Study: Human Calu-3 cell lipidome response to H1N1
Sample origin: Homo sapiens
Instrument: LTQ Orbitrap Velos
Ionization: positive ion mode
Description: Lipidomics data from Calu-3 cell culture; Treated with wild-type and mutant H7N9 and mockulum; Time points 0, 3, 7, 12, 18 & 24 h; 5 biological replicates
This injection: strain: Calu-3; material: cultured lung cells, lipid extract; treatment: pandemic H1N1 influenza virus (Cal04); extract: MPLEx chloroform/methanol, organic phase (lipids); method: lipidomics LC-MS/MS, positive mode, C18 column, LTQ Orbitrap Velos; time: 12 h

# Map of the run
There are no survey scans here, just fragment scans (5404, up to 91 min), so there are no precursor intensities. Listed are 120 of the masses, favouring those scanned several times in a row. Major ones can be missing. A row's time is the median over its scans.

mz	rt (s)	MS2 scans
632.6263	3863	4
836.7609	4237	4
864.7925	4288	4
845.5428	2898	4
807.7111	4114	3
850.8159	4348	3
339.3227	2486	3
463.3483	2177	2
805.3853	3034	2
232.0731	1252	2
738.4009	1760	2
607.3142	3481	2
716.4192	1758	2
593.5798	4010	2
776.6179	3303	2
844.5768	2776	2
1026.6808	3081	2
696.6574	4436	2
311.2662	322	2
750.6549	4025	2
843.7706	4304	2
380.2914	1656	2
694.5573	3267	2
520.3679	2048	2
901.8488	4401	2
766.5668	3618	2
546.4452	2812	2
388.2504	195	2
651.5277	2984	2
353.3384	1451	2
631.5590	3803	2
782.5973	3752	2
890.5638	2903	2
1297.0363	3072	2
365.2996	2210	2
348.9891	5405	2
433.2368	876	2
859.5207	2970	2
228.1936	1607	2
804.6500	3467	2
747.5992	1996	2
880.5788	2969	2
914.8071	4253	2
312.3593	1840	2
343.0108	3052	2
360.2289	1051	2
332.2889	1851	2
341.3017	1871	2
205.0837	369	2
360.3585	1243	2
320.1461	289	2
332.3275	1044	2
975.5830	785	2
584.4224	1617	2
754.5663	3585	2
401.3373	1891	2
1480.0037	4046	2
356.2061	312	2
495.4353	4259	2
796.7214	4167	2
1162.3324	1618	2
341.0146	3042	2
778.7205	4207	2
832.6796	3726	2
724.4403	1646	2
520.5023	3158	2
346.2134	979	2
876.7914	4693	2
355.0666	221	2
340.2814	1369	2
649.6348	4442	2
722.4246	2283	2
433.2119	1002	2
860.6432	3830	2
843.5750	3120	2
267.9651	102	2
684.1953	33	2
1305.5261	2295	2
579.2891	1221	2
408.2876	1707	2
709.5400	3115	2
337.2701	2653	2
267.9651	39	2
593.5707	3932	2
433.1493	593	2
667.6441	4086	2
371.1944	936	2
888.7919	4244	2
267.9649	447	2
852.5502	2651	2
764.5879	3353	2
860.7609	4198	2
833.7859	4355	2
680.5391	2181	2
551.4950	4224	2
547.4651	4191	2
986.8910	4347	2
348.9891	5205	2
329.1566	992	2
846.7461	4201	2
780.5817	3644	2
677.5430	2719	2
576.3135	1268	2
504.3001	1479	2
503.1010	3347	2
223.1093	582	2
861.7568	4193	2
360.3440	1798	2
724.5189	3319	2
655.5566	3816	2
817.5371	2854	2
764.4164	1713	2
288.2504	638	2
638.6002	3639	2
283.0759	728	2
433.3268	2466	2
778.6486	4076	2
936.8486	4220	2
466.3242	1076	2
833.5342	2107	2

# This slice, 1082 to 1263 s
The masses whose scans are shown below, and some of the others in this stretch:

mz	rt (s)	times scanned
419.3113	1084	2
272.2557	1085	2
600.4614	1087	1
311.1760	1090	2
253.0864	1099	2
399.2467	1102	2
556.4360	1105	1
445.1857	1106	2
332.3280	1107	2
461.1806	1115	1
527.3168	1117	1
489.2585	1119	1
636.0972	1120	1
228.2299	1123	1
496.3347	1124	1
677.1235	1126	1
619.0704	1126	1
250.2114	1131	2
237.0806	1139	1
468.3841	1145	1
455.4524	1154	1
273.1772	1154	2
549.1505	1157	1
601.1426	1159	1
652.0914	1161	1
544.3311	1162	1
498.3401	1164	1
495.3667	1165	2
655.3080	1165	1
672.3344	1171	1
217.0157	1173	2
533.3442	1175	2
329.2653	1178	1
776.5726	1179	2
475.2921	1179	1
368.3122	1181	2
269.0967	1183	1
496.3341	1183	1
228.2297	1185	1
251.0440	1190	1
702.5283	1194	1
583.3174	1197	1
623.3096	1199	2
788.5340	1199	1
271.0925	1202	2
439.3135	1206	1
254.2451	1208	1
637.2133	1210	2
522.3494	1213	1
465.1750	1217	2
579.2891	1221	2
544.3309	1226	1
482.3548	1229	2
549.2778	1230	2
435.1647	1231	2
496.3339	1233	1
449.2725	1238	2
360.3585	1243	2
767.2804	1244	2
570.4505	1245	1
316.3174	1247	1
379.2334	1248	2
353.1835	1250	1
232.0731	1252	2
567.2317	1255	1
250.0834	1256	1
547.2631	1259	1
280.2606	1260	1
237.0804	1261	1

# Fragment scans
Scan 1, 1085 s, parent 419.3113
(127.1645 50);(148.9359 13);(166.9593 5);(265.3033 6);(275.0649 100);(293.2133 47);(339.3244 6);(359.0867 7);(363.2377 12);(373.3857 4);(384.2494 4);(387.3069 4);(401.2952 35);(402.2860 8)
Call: Best ion formula, uncertain: C26H43O4+. A better scan would help confirm this. Much of the strong signal is not assigned to this ion.

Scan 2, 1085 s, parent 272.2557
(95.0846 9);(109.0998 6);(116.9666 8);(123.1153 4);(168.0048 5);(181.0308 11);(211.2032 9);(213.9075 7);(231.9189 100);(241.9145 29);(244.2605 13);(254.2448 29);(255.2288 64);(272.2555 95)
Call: Losses from the precursor: NH3 to 255.2288, H2O to 254.2448, CO to 244.2605. Assigned product ions: 255.2288 C16H31O2+, 254.2448 C16H32NO+, 244.2605 C15H34NO+. Composition C16H34NO2+; not identified further.

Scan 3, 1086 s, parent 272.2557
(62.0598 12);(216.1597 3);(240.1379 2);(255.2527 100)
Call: Composition C16H34NO2+; not identified further.

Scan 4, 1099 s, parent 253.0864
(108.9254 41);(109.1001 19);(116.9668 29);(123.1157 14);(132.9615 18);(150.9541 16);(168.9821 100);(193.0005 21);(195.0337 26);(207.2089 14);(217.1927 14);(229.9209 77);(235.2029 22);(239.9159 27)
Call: By mass alone: 123.1157 C9H15+, 109.1001 C8H13+.

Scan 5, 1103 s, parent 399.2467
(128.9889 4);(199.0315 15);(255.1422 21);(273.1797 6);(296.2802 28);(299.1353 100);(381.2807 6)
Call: Composition C18H40O7P+; not identified further. A better scan would help confirm this. Much of the strong signal is not assigned to this ion.

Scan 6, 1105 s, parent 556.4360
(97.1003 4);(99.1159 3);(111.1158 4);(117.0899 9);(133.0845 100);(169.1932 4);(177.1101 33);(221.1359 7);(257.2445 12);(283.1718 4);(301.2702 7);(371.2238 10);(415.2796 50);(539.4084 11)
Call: Losses from the precursor: NH3 to 539.4084. Fragment formulas: 257.2445 C16H33O2+, 177.1101 C8H17O4+, 133.0845 C6H13O3+. [M+NH4]+ of C28H58O9; a weak lead is Octaethylene glycol monododecyl ether, CCCCCCCCCCCCOCCOCCOCCOCCOCCOCCOCCOCCO or something close to it. Class: Organooxygen compounds.
Ranked candidates for C28H58O9 [M+NH4]+:
- 0.41 Octaethylene glycol monododecyl ether, CCCCCCCCCCCCOCCOCCOCCOCCOCCOCCOCCOCCO
- 0.59 something else

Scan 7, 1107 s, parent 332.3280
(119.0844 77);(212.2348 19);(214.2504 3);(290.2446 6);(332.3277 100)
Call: Peaks explained: 212.2348 C14H30N+, 119.0844 C9H11+. Composition C23H42N+; not identified further. Class: Benzene and substituted derivatives.

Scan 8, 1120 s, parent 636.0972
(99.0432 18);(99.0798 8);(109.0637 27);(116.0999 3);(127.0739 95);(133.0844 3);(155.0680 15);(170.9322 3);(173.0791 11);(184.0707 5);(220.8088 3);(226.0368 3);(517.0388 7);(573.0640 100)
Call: By mass alone: 173.0791 C8H13O4+, 127.0739 C7H11O2+, 109.0637 C7H9O+, 99.0798 C6H11O+, 99.0432 C5H7O2+.

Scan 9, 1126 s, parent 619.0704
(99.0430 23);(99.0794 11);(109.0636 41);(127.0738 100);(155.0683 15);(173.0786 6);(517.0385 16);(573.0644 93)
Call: Losses from the precursor: CH2O2 to 573.0644. By mass alone: 155.0683 C8H11O3+, 127.0738 C7H11O2+, 109.0636 C7H9O+, 99.0794 C6H11O+, 99.0430 C5H7O2+. Candidate ion formulas, none certain: C16H28O23P+ 0.10; C23H28BrN2O13+ 0.08.

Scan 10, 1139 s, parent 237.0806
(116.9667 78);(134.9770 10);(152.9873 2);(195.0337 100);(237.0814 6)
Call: Reads as inorganic or metal-containing ion.

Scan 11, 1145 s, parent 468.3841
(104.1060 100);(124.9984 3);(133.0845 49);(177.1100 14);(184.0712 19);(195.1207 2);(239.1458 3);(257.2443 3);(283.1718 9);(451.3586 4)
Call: By mass alone: 133.0845 C6H13O3+, 104.1060 C5H14NO+.

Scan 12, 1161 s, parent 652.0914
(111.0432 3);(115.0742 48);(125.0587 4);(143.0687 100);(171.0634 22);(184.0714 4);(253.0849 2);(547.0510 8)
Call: By mass alone: 171.0634 C8H11O4+, 143.0687 C7H11O3+, 115.0742 C6H11O2+.

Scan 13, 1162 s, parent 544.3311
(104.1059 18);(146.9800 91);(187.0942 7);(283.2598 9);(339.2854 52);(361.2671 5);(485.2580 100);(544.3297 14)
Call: Likely formula C26H52NO7P ([M+Na]+, ion C26H52NNaO7P+). Class: Glycerophospholipids.

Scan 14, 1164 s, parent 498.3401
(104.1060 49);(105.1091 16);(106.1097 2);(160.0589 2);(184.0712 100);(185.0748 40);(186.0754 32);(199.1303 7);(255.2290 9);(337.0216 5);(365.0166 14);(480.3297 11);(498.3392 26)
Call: Losses from the precursor: H2O to 480.3297. By mass alone: 104.1060 C5H14NO+.

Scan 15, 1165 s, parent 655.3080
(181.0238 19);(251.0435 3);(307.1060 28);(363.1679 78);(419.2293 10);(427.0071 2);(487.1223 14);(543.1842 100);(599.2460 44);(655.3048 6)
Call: Losses from the precursor: C4H8 to 599.2460. Candidate ion formulas, none certain: C40H44N2NaO5+ 0.14.

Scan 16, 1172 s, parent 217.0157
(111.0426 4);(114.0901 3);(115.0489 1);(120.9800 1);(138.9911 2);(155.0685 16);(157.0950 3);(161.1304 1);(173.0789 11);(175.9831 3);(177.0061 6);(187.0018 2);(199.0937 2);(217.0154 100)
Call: By mass alone: 111.0426 C6H7O2+.

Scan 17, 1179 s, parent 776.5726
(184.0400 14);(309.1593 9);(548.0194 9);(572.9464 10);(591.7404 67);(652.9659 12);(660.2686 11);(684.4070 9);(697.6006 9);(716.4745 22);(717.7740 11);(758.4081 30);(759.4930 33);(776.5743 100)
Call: Composition C42H83NO9P+; not identified further. A better scan would help confirm this. Much of the strong signal is not assigned to this ion.

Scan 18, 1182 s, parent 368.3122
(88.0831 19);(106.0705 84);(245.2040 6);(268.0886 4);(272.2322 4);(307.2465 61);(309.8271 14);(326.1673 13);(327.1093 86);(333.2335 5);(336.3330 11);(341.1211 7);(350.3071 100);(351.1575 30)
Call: Composition C22H42NO3+; not identified further. A better scan would help confirm this. Much of the strong signal is not assigned to this ion.

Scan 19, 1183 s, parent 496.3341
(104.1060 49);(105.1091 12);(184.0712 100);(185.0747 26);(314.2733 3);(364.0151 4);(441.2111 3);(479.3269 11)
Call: Lipid: LPC 16:0 (C24H50NO7P, [M+H]+). Branching and the place of the chain on the backbone are not determined.

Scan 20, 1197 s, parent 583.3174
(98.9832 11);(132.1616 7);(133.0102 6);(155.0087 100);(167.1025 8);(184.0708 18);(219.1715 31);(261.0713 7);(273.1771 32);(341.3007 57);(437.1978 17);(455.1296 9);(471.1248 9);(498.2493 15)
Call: Tentatively the lipid LPI 18:0 (C27H53O12P, [M+H-H2O]+). A better scan would help confirm this.

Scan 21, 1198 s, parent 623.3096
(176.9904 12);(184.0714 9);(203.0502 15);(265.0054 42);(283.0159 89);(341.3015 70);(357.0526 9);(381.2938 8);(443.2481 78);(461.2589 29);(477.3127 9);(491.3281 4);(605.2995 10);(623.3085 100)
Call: Assigned ions: 443.2481 C21H41NaO6P+, 341.3015 C21H41O3+, 283.0159 C6H13NaO9P+, 265.0054 C6H11NaO8P+. [M+Na]+ of LPI 18:0, C27H53O12P.

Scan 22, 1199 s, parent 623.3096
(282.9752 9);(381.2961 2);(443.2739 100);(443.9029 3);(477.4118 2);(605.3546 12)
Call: Composition C27H53NaO12P+; not identified further. A better scan would help confirm this.

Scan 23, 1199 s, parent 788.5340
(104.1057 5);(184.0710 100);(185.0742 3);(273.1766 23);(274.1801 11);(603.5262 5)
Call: Fragments: 184.0710 C5H15NO4P+, 104.1057 C5H14NO+. Probably PS 36:2, C42H78NO10P, as [M+H]+.

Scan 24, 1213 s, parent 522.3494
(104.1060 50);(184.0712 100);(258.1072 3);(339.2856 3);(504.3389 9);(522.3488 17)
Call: Assigned ions: 504.3389 C26H51NO6P+, 184.0712 C5H15NO4P+, 104.1060 C5H14NO+. Lipid: LPC 18:1 (C26H52NO7P, [M+H]+).

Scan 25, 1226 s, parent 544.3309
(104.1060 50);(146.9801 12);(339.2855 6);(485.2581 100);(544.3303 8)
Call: Fragment formulas: 485.2581 C23H43NaO7P+, 339.2855 C21H39O3+, 146.9801 C2H5NaO4P+, 104.1060 C5H14NO+. Likely formula C26H52NO7P ([M+Na]+, ion C26H52NNaO7P+). Class: Glycerophospholipids.

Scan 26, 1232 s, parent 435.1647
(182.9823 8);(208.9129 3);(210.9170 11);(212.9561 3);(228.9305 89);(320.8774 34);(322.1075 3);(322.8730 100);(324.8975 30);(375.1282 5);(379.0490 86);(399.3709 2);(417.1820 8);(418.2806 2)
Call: Best ion formula, uncertain: C19H33O7P2+. A better scan would help confirm this. Much of the strong signal is not assigned to this ion.

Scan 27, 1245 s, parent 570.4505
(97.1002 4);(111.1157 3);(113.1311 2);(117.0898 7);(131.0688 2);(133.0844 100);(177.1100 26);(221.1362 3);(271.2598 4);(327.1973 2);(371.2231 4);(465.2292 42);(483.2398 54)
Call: Fragments: 371.2231 C16H35O9+, 177.1100 C8H17O4+, 133.0844 C6H13O3+, 117.0898 C6H13O2+. Likely formula C29H60O9 ([M+NH4]+, ion C29H64NO9+). Class: Organooxygen compounds.
Ranked candidates for C29H60O9 [M+NH4]+:
- 0.25 CCCCCCCCCCCCCOCCOCCOCCOCCOCCOCCOCCOCCO
- 0.15 CCCCCCCCCCCC(C)OCCOCCOCCOCCOCCOCCOCCOCCO
- 0.05 CC(C)CCCCCCCCCCOCCOCCOCCOCCOCCOCCOCCOCCO
- 0.55 something else

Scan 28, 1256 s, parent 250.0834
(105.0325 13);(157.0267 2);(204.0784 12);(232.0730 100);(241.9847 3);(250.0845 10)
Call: Losses from the precursor: H2O to 232.0730, CH2O2 to 204.0784. Fragment formulas: 232.0730 C16H10NO+, 204.0784 C15H10N+, 105.0325 C7H5O+. Tentatively 2-Cyano-3,3-diphenylacrylic acid, N#CC(C(=O)O)=C(c1ccccc1)c1ccccc1 (C16H11NO2, [M+H]+).
Ranked candidates for C16H11NO2 [M+H]+:
- 0.67 2-Cyano-3,3-diphenylacrylic acid, N#CC(C(=O)O)=C(c1ccccc1)c1ccccc1
- 0.33 something else

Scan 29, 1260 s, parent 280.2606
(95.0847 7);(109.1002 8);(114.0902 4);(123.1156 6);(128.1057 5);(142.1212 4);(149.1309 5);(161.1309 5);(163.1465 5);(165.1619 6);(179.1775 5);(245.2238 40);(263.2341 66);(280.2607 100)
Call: Assigned ions: 263.2341 C18H31O+, 245.2238 C18H29+, 165.1619 C12H21+, 123.1156 C9H15+, 109.1002 C8H13+, 95.0847 C7H11+. Composition C18H34NO+; not identified further. Class: Fatty Acyls.

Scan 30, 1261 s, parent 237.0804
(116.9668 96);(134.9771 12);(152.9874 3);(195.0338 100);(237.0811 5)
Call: Reads as inorganic or metal-containing ion.

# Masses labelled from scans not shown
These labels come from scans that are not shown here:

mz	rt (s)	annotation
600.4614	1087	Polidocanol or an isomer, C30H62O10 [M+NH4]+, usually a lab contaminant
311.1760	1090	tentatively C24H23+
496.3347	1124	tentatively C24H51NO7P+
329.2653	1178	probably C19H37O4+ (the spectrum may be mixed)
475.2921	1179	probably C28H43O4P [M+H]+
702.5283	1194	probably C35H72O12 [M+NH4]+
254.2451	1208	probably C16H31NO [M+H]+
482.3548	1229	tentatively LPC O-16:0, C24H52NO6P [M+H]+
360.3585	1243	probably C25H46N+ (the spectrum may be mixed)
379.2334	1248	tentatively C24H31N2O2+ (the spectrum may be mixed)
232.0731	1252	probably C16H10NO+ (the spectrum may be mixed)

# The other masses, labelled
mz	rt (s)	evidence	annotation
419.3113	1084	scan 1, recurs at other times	tentatively C26H43O4+ (the spectrum may be mixed) (perhaps background, or a peak's tail)
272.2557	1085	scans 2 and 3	probably C16H34NO2+
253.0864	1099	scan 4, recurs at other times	unknown (perhaps background, or a peak's tail)
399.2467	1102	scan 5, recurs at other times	probably C18H40O7P+ (the spectrum may be mixed) (perhaps background, or a peak's tail)
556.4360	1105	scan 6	tentatively Octaethylene glycol monododecyl ether or an isomer, C28H58O9 [M+NH4]+, usually a lab contaminant
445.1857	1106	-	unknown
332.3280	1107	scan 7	C23H42N+
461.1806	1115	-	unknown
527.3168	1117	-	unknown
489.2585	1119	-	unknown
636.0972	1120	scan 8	unknown
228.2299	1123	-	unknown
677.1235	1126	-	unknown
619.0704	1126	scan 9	unknown
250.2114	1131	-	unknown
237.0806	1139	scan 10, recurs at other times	probably an inorganic or metal-containing ion (perhaps background, or a peak's tail)
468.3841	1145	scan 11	unknown
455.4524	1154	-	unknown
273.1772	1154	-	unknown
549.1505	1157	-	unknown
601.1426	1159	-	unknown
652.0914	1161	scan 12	unknown
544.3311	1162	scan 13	probably C26H52NO7P [M+Na]+
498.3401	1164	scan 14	unknown
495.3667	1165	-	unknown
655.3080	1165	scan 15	unknown
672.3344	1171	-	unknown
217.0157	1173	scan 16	unknown
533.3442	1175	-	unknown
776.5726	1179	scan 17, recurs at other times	probably C42H83NO9P+ (the spectrum may be mixed) (perhaps background, or a peak's tail)
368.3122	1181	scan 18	probably C22H42NO3+ (the spectrum may be mixed)
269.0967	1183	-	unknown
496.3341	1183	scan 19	LPC 16:0, C24H50NO7P [M+H]+
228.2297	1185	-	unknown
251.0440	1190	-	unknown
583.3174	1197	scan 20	tentatively LPI 18:0, C27H53O12P [M+H-H2O]+
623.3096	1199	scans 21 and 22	LPI 18:0, C27H53O12P [M+Na]+
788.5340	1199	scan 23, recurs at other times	likely PS 36:2, C42H78NO10P [M+H]+ (perhaps background, or a peak's tail)
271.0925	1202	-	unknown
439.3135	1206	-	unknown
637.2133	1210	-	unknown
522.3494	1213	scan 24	LPC 18:1, C26H52NO7P [M+H]+
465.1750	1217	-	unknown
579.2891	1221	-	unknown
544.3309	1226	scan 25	probably C26H52NO7P [M+Na]+
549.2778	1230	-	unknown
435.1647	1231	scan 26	tentatively C19H33O7P2+ (the spectrum may be mixed)
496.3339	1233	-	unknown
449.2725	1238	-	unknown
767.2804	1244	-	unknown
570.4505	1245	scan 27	probably C29H60O9 [M+NH4]+
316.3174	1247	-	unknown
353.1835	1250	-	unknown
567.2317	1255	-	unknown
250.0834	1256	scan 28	tentatively 2-Cyano-3,3-diphenylacrylic acid, C16H11NO2 [M+H]+
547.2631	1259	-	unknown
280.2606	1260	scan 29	C18H34NO+
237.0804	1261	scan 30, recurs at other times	probably an inorganic or metal-containing ion (perhaps background, or a peak's tail)